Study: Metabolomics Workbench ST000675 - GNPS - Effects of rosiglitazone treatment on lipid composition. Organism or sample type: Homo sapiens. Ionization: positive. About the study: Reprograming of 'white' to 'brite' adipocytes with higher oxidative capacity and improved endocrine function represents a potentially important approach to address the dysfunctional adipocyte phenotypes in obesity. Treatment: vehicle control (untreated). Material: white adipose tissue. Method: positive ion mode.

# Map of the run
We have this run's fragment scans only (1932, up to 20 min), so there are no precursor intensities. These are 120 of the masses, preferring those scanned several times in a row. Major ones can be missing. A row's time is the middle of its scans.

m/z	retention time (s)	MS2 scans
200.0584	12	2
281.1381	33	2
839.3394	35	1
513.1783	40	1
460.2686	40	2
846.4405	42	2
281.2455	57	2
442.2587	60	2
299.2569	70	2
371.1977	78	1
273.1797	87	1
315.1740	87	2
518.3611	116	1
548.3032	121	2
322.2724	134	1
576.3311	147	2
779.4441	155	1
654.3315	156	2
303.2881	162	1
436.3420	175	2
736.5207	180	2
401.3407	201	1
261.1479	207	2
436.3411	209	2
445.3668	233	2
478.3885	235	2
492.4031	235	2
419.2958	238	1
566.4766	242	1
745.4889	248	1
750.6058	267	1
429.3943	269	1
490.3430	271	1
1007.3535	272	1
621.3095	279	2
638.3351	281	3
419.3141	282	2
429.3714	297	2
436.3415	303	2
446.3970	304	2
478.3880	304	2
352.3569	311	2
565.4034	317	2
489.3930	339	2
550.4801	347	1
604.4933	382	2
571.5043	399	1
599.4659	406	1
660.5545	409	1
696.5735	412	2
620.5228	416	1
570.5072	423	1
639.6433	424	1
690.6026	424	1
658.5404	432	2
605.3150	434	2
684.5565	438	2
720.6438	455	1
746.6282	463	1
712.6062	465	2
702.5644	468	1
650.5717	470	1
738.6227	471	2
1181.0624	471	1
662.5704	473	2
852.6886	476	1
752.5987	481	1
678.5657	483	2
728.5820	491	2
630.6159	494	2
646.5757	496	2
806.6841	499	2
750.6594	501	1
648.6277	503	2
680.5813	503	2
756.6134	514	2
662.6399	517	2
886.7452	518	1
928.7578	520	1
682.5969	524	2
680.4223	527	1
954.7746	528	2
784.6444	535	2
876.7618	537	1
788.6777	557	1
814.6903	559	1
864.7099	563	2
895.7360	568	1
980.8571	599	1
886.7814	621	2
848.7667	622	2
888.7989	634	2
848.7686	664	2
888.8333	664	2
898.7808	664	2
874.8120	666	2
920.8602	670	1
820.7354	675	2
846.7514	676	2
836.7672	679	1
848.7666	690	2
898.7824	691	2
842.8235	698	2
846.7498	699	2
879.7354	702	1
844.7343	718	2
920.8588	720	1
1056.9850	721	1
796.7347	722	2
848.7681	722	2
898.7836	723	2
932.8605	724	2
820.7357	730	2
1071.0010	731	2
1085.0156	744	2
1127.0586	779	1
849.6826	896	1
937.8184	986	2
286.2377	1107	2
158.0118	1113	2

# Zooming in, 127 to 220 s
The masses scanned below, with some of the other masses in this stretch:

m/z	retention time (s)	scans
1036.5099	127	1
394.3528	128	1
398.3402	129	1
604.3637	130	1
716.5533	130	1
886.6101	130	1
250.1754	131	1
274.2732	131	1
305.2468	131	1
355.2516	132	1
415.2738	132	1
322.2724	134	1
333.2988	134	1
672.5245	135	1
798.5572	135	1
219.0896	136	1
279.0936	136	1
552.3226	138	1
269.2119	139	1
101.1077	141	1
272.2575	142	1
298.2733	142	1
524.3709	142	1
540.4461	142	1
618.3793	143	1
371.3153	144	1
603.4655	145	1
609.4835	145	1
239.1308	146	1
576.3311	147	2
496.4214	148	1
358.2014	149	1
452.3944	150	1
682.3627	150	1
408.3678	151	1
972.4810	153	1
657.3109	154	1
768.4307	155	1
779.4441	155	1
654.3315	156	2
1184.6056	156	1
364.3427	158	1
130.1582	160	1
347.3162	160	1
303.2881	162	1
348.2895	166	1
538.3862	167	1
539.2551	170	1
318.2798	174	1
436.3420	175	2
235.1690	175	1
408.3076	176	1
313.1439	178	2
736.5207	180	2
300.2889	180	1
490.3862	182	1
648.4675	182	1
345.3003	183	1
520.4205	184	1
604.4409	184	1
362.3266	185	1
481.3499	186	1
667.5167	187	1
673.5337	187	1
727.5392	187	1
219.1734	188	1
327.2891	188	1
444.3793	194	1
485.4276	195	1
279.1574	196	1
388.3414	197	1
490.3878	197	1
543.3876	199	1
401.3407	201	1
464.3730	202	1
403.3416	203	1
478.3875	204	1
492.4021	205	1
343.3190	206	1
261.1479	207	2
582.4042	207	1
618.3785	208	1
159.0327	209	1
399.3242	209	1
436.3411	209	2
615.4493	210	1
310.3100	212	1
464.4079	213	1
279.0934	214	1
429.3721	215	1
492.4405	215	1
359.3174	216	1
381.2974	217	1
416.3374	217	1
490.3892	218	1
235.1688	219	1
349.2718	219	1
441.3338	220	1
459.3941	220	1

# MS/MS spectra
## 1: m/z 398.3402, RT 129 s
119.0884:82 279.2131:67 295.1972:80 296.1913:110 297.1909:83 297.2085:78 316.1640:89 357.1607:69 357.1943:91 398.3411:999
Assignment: Best ion formula, uncertain: C27H44NO+.

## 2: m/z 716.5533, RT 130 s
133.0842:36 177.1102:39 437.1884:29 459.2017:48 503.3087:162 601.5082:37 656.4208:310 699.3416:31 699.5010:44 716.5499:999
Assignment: Best ion formula, uncertain: C36H78NO12+. A better scan would help confirm this.

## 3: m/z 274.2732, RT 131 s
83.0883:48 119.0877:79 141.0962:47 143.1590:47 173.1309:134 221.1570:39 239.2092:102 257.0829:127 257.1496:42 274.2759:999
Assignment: Best ion formula, uncertain: C16H36NO2+. A better scan would help confirm this.

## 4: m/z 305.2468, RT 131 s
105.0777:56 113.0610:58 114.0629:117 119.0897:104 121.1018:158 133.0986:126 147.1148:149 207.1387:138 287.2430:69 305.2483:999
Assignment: Likely formula C20H32O2 ([M+H]+, ion C20H33O2+).

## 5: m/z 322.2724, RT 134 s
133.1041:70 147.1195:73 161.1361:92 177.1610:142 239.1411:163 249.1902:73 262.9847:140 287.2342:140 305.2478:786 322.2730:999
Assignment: Elutes with scan 4, and together they fit one molecule, C20H32O2, as [M+H]+ there and [M+NH4]+ here. So this ion is probably C20H36NO2+.
Peak formulas, by exact mass:
  305.2478: C20H33O2+ loss of NH3
  322.2730: C20H36NO2+ precursor

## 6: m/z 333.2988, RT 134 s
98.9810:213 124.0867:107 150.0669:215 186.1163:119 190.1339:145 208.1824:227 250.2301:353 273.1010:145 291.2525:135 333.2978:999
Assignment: Best ion formula, uncertain: C19H41O4+. This ion alone may not settle the call.

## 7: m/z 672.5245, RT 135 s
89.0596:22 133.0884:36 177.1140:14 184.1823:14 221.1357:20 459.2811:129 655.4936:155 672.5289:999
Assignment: Best ion formula, uncertain: C34H74NO11+. A better scan would help confirm this.
Peak formulas, by exact mass:
  89.0596: C4H9O2+
  459.2811: C20H43O11+
  672.5289: C34H74NO11+ precursor

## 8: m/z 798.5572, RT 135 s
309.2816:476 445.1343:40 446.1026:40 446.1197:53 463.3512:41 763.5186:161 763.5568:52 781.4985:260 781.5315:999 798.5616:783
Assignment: Neutral losses: NH3 to 781.5315, H2O + NH3 to 763.5186.

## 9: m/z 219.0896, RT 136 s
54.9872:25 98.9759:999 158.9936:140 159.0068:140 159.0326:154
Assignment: Reads as metal adduct ion.

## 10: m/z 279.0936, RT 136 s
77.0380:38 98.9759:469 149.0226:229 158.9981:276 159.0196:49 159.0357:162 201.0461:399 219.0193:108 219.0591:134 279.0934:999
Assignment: Ion formula C18H16OP+; adduct and structure open.

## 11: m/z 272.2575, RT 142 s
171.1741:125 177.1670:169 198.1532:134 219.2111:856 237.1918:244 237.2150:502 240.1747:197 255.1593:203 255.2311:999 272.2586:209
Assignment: Ion formula C16H34NO2+; adduct and structure open.
Peak formulas, by exact mass:
  171.1741: C11H23O+ loss of C5H11NO
  219.2111: C16H27+ loss of 2 H2O + NH3
  255.2311: C16H31O2+ loss of NH3
  272.2586: C16H34NO2+ precursor
Ranked candidates for C16H30O2 [M+NH4]+:
  5-Dodecyldihydro-2(3H)-furanone, CCCCCCCCCCCCC1CCC(=O)O1 30%
  5-hexadecanolide, CCCCCCCCCCCC1CCCC(=O)O1 10%
  not listed 60%

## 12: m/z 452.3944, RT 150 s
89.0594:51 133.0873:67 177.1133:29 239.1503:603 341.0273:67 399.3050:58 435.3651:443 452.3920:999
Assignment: Likely formula C24H50O6 ([M+NH4]+, ion C24H54NO6+).
Peak formulas, by exact mass:
  239.1503: C10H23O6+
  435.3651: C24H51O6+ loss of NH3
  452.3920: C24H54NO6+ precursor
Ranked candidates for C24H50O6 [M+NH4]+:
  CCCCCCCCCCCCCCOCCOCCOCCOCCOCCO 43%
  CCCCCCCCCCCCC(C)OCCOCCOCCOCCOCCO (in silico) 5%
  not listed 52%

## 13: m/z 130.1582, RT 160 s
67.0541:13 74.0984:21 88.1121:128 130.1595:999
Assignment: Ion formula C8H20N+; adduct and structure open.
Peak formulas, by exact mass:
  88.1121: C5H14N+ loss of C3H6
  130.1595: C8H20N+ precursor

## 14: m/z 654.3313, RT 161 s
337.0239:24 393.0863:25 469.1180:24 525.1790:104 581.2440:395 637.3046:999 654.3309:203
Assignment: Best ion formula, uncertain: C33H54NO8P2+.
Peak formulas, by exact mass:
  525.1790: C25H35O8P2+ loss of C8H19N
  581.2440: C29H43O8P2+ loss of C4H11N
  637.3046: C33H51O8P2+ loss of NH3
  654.3309: C33H54NO8P2+ precursor
Ranked candidates for C33H50O8P2 [M+NH4]+:
  CC(C)(C)c1ccc(OP2(=O)OCC3(CO2)COP(=O)(Oc2ccc(C(C)(C)C)cc2C(C)(C)C)OC3)c(C(C)(C)C)c1 38%
  not listed 62%

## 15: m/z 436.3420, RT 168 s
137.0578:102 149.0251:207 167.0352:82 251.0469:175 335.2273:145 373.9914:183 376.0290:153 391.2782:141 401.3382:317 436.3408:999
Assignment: Ion formula C26H46NO4+; adduct and structure open. A better scan would help confirm this.

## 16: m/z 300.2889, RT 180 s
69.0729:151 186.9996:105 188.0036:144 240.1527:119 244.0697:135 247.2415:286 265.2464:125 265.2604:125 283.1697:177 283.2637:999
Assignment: Ion formula C18H38NO2+; adduct and structure open.
Peak formulas, by exact mass:
  247.2415: C18H31+ loss of 2 H2O + NH3
  283.2637: C18H35O2+ loss of NH3

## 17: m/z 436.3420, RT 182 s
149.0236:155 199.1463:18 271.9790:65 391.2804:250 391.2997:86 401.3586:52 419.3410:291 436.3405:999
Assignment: Ion formula C26H46NO4+; adduct and structure open. A better scan would help confirm this.

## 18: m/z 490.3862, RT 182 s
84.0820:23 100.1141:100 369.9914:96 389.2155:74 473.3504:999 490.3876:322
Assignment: Best ion formula, uncertain: C30H52NO4+. A better scan would help confirm this.

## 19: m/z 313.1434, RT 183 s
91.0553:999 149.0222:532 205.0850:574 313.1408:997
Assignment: [M+H]+ of C19H20O4; probably Benzyl butyl phthalate, CCCCOC(=O)c1ccccc1C(=O)OCc1ccccc1 or a near isomer. Class: Benzene and substituted derivatives.
Peak formulas, by exact mass:
  91.0553: C7H7+
  149.0222: C8H5O3+ loss of C11H16O
  205.0850: C12H13O3+ loss of C7H8O
  313.1408: C19H21O4+ precursor
Ranked candidates for C19H20O4 [M+H]+:
  Benzyl butyl phthalate, CCCCOC(=O)c1ccccc1C(=O)OCc1ccccc1 45%
  not listed 55%

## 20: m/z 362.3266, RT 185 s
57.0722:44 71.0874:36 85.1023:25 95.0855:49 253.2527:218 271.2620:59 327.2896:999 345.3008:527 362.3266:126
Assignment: Probably MG 17:0, C20H40O4, as [M+NH4]+.
Peak formulas, by exact mass:
  95.0855: C7H11+
  253.2527: C17H33O+
  271.2620: C17H35O2+ loss of C3H9NO2
  327.2896: C20H39O3+ loss of H2O + NH3
  345.3008: C20H41O4+ loss of NH3
  362.3266: C20H44NO4+ precursor

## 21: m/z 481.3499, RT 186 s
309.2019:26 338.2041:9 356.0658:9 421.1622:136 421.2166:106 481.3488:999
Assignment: Best ion formula, uncertain: C26H50NaO6+. This ion alone may not settle the call.

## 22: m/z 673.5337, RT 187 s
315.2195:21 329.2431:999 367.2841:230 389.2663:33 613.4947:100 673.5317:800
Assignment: Candidate ion formulas, none certain: C37H73N2O8+, score 0.11.

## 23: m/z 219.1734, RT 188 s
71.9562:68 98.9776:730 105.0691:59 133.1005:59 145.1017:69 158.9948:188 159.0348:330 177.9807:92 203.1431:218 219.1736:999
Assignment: Best ion formula, uncertain: C15H23O+. The call may need more than this one scan.

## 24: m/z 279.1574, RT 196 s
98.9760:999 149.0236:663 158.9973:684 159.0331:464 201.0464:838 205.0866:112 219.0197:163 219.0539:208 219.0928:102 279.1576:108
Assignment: Reads as calcium adduct ion (CaC10H27N2O4+).

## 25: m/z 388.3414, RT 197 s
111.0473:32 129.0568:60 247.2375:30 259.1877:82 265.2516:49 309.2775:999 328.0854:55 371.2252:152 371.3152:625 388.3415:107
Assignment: Tentatively 2-(2-hydroxyethoxy)ethyl (Z)-octadec-9-enoate, CCCCCCCCC=CCCCCCCCC(=O)OCCOCCO or a related isomer (C22H42O4, [M+NH4]+).
Peak formulas, by exact mass:
  309.2775: C20H37O2+
  371.3152: C22H43O4+ loss of NH3
  388.3415: C22H46NO4+ precursor

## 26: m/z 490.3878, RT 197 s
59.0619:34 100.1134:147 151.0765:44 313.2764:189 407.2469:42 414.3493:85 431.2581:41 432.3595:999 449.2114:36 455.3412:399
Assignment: Best ion formula, uncertain: C30H52NO4+. A better scan would help confirm this.
Peak formulas, by exact mass:
  151.0765: C9H11O2+
  313.2764: C22H35N+•
  432.3595: C28H48O3+•

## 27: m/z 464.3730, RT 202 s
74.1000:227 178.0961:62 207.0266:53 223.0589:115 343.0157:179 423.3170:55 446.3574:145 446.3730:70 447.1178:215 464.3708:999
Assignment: Reads as siloxane background ion. A better scan would help confirm this.

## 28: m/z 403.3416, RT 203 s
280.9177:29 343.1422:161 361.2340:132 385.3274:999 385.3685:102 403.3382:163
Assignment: Ion formula C23H47O5+; adduct and structure open. A better scan would help confirm this.

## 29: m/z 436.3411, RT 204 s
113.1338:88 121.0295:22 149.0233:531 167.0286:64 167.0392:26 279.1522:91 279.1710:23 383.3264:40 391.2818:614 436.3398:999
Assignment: Best ion formula, uncertain: C26H46NO4+. The call may need more than this one scan.
Peak formulas, by exact mass:
  149.0233: C8H5O3+
  391.2818: C24H39O4+ loss of C2H7N
  436.3398: C26H46NO4+ precursor

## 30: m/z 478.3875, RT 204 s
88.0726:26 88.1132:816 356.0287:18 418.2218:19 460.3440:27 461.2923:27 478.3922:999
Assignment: Best ion formula, uncertain: C29H52NO4+.
Peak formulas, by exact mass:
  88.1132: C5H14N+
  478.3922: C29H52NO4+ precursor

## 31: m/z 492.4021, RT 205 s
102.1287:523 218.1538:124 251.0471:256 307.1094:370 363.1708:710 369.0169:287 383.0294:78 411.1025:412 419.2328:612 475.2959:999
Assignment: Best ion formula, uncertain: C30H54NO4+. The call may need more than this one scan. Much of the strong signal is not assigned to this ion.

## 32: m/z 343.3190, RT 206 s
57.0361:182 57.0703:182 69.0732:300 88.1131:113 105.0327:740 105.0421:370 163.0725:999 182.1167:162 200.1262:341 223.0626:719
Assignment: Small ions: 88.1131 C5H14N+, 57.0703 C4H9+.

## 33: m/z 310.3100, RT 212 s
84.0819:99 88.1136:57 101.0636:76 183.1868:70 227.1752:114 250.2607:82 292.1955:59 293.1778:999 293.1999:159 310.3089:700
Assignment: Best ion formula, uncertain: C20H40NO+. A better scan would help confirm this.

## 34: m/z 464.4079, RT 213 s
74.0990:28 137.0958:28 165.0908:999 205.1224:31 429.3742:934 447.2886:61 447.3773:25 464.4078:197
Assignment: Likely formula C29H50O3 ([M+NH4]+, ion C29H54NO3+).
Peak formulas, by exact mass:
  165.0908: C10H13O2+
  429.3742: C29H49O2+ loss of H2O + NH3
  464.4078: C29H54NO3+ precursor
Ranked candidates for C29H50O3 [M+NH4]+:
  Cc1c(C)c2c(c(C)c1O)CCC(C)(CCCC(C)CCCC(C)CCCC(C)(C)O)O2 25%
  13-hydroxy-alpha-tocopherol, Cc1c(C)c2c(c(C)c1O)CCC(C)(CCCC(C)CCCC(C)CCCC(C)CO)O2 9%
  Tocopherylquinone, CC1=C(C)C(=O)C(CCC(C)(O)CCCC(C)CCCC(C)CCCC(C)C)=C(C)C1=O 8%
  Cc1c(C)c2c(c(C)c1O)CCC(C)(CCCC(C)CCCC(C)CCC(O)C(C)C)O2 5%
  Cc1c(C)c(O)c(C=CC(C)CCCC(C)CCCC(C)CCCC(C)(C)O)c(C)c1O 4%
  not listed 49%

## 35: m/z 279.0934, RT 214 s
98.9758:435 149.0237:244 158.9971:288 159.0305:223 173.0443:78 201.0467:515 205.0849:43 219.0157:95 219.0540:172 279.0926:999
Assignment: [M+H]+ of C18H15OP: Triphenylphosphine oxide, O=P(c1ccccc1)(c1ccccc1)c1ccccc1, or an isomer much like it.

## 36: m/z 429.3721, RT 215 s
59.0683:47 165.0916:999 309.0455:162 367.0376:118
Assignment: Appears at about the same time as scan 34, and the two masses fit one molecule, C29H50O3, as [M+NH4]+ there and [M+H-H2O]+ here. So this ion is probably C29H49O2+.
Peak formulas, by exact mass:
  165.0916: C10H13O2+

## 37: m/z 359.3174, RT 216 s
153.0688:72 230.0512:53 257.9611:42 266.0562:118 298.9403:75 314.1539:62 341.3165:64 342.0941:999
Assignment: Best ion formula, uncertain: C21H43O4+. A better scan would help confirm this. Much of the strong signal is not assigned to this ion.

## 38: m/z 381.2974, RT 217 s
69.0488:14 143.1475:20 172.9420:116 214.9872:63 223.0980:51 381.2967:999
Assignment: Best ion formula, uncertain: C21H42NaO4+. This ion alone may not settle the call.

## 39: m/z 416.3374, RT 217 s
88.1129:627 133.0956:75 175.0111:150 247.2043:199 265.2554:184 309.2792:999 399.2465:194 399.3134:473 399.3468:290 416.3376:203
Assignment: Best ion formula, uncertain: C23H46NO5+.
Peak formulas, by exact mass:
  88.1129: C5H14N+
  309.2792: C20H37O2+ loss of C3H9NO3
  399.3134: C23H43O5+ loss of NH3
  416.3376: C23H46NO5+ precursor

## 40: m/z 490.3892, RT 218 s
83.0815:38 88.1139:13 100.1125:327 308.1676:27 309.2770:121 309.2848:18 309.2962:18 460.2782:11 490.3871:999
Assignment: Best ion formula, uncertain: C30H52NO4+.
Peak formulas, by exact mass:
  100.1125: C6H14N+
  309.2770: C20H37O2+ loss of C10H15NO2
  490.3871: C30H52NO4+ precursor

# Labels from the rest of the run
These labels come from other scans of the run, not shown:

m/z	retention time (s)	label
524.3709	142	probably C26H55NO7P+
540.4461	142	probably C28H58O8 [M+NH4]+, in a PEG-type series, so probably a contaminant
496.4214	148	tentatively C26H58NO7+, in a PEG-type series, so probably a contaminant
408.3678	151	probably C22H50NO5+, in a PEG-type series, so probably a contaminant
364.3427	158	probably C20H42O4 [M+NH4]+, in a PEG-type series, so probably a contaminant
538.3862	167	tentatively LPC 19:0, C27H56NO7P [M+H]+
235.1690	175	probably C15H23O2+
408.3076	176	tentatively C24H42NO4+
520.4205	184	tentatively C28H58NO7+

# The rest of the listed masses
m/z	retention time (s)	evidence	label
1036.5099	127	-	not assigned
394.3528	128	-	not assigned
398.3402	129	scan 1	tentatively C27H44NO+
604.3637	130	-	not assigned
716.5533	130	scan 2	tentatively C36H78NO12+
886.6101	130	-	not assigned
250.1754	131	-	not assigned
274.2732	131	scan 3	tentatively C16H36NO2+
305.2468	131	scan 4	probably C20H32O2 [M+H]+
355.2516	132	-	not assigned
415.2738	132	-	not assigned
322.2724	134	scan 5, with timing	probably [M+NH4]+ of the molecule that gives 305.2468 (C20H32O2)
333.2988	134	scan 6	tentatively C19H41O4+
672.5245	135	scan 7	tentatively C34H74NO11+
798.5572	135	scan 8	not assigned
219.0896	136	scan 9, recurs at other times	probably a metal adduct ion (perhaps background, or a peak's tail)
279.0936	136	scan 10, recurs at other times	probably C18H16OP+ (perhaps background, or a peak's tail)
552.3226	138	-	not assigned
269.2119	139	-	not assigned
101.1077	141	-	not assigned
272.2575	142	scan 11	C16H34NO2+
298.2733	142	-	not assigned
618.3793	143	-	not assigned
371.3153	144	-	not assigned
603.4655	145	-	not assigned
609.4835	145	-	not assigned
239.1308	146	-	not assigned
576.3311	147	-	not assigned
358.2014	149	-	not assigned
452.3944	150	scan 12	probably C24H50O6 [M+NH4]+, in a PEG-type series, so probably a contaminant
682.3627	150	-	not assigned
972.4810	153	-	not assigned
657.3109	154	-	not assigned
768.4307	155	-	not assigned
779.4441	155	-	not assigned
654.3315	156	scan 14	tentatively C33H54NO8P2+
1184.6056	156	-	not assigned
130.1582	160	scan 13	C8H20N+
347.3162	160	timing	probably [M+H]+ of the molecule that gives 364.3427 (C20H42O4), in a PEG-type series, so probably a contaminant
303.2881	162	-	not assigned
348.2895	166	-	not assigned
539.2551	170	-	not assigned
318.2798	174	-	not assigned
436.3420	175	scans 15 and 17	probably C26H46NO4+
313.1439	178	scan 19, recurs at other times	likely Benzyl butyl phthalate or an isomer, C19H20O4 [M+H]+, usually a lab contaminant (perhaps background, or a peak's tail)
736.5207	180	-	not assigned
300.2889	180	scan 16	C18H38NO2+
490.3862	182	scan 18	tentatively C30H52NO4+
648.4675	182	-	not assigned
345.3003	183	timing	probably [M+H]+ of the molecule that gives 362.3266 (likely MG 17:0)
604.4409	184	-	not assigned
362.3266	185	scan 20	likely MG 17:0, C20H40O4 [M+NH4]+
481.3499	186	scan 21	tentatively C26H50NaO6+
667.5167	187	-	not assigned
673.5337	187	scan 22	not assigned
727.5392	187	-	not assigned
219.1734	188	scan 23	tentatively C15H23O+
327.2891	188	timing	probably [M+H-H2O]+ of the molecule that gives 362.3266 (likely MG 17:0)
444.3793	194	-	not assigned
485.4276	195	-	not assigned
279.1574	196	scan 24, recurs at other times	probably a calcium adduct ion (perhaps background, or a peak's tail)
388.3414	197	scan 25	tentatively 2-(2-hydroxyethoxy)ethyl (Z)-octadec-9-enoate or an isomer, C22H42O4 [M+NH4]+, usually a lab contaminant
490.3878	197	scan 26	tentatively C30H52NO4+
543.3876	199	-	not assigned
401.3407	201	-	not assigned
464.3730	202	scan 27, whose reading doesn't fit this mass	not assigned
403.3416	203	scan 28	probably C23H47O5+
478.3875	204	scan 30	tentatively C29H52NO4+
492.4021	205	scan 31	tentatively C30H54NO4+ (the spectrum may be mixed)
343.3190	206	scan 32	not assigned
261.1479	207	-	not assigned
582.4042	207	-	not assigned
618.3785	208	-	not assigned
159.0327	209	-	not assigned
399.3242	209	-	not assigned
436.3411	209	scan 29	tentatively C26H46NO4+
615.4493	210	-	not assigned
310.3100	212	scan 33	tentatively C20H40NO+
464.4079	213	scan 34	probably C29H50O3 [M+NH4]+
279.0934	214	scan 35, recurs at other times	likely Triphenylphosphine oxide or an isomer, C18H15OP [M+H]+, usually a lab contaminant (perhaps background, or a peak's tail)
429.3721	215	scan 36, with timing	probably [M+H-H2O]+ of the molecule that gives 464.4079 (C29H50O3)
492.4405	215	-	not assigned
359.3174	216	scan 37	tentatively C21H43O4+ (the spectrum may be mixed)
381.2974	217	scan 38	tentatively C21H42NaO4+
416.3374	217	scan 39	tentatively C23H46NO5+
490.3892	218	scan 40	tentatively C30H52NO4+
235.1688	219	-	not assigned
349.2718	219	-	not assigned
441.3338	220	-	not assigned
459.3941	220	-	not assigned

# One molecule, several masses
- At 131 s, 2 masses probably come from one molecule, C20H32O2: 305.2468 [M+H]+ and 322.2724 [M+NH4]+.
- At 158 s, 2 masses probably come from one molecule, C20H42O4, in a PEG-type series, so probably a contaminant: 364.3427 [M+NH4]+ and 347.3162 [M+H]+.
- At 185 s, 3 masses probably come from one molecule, likely MG 17:0 (C20H40O4): 362.3266 [M+NH4]+, 345.3003 [M+H]+ and 327.2891 [M+H-H2O]+.
- At 213 s, 2 masses probably come from one molecule, C29H50O3: 464.4079 [M+NH4]+ and 429.3721 [M+H-H2O]+.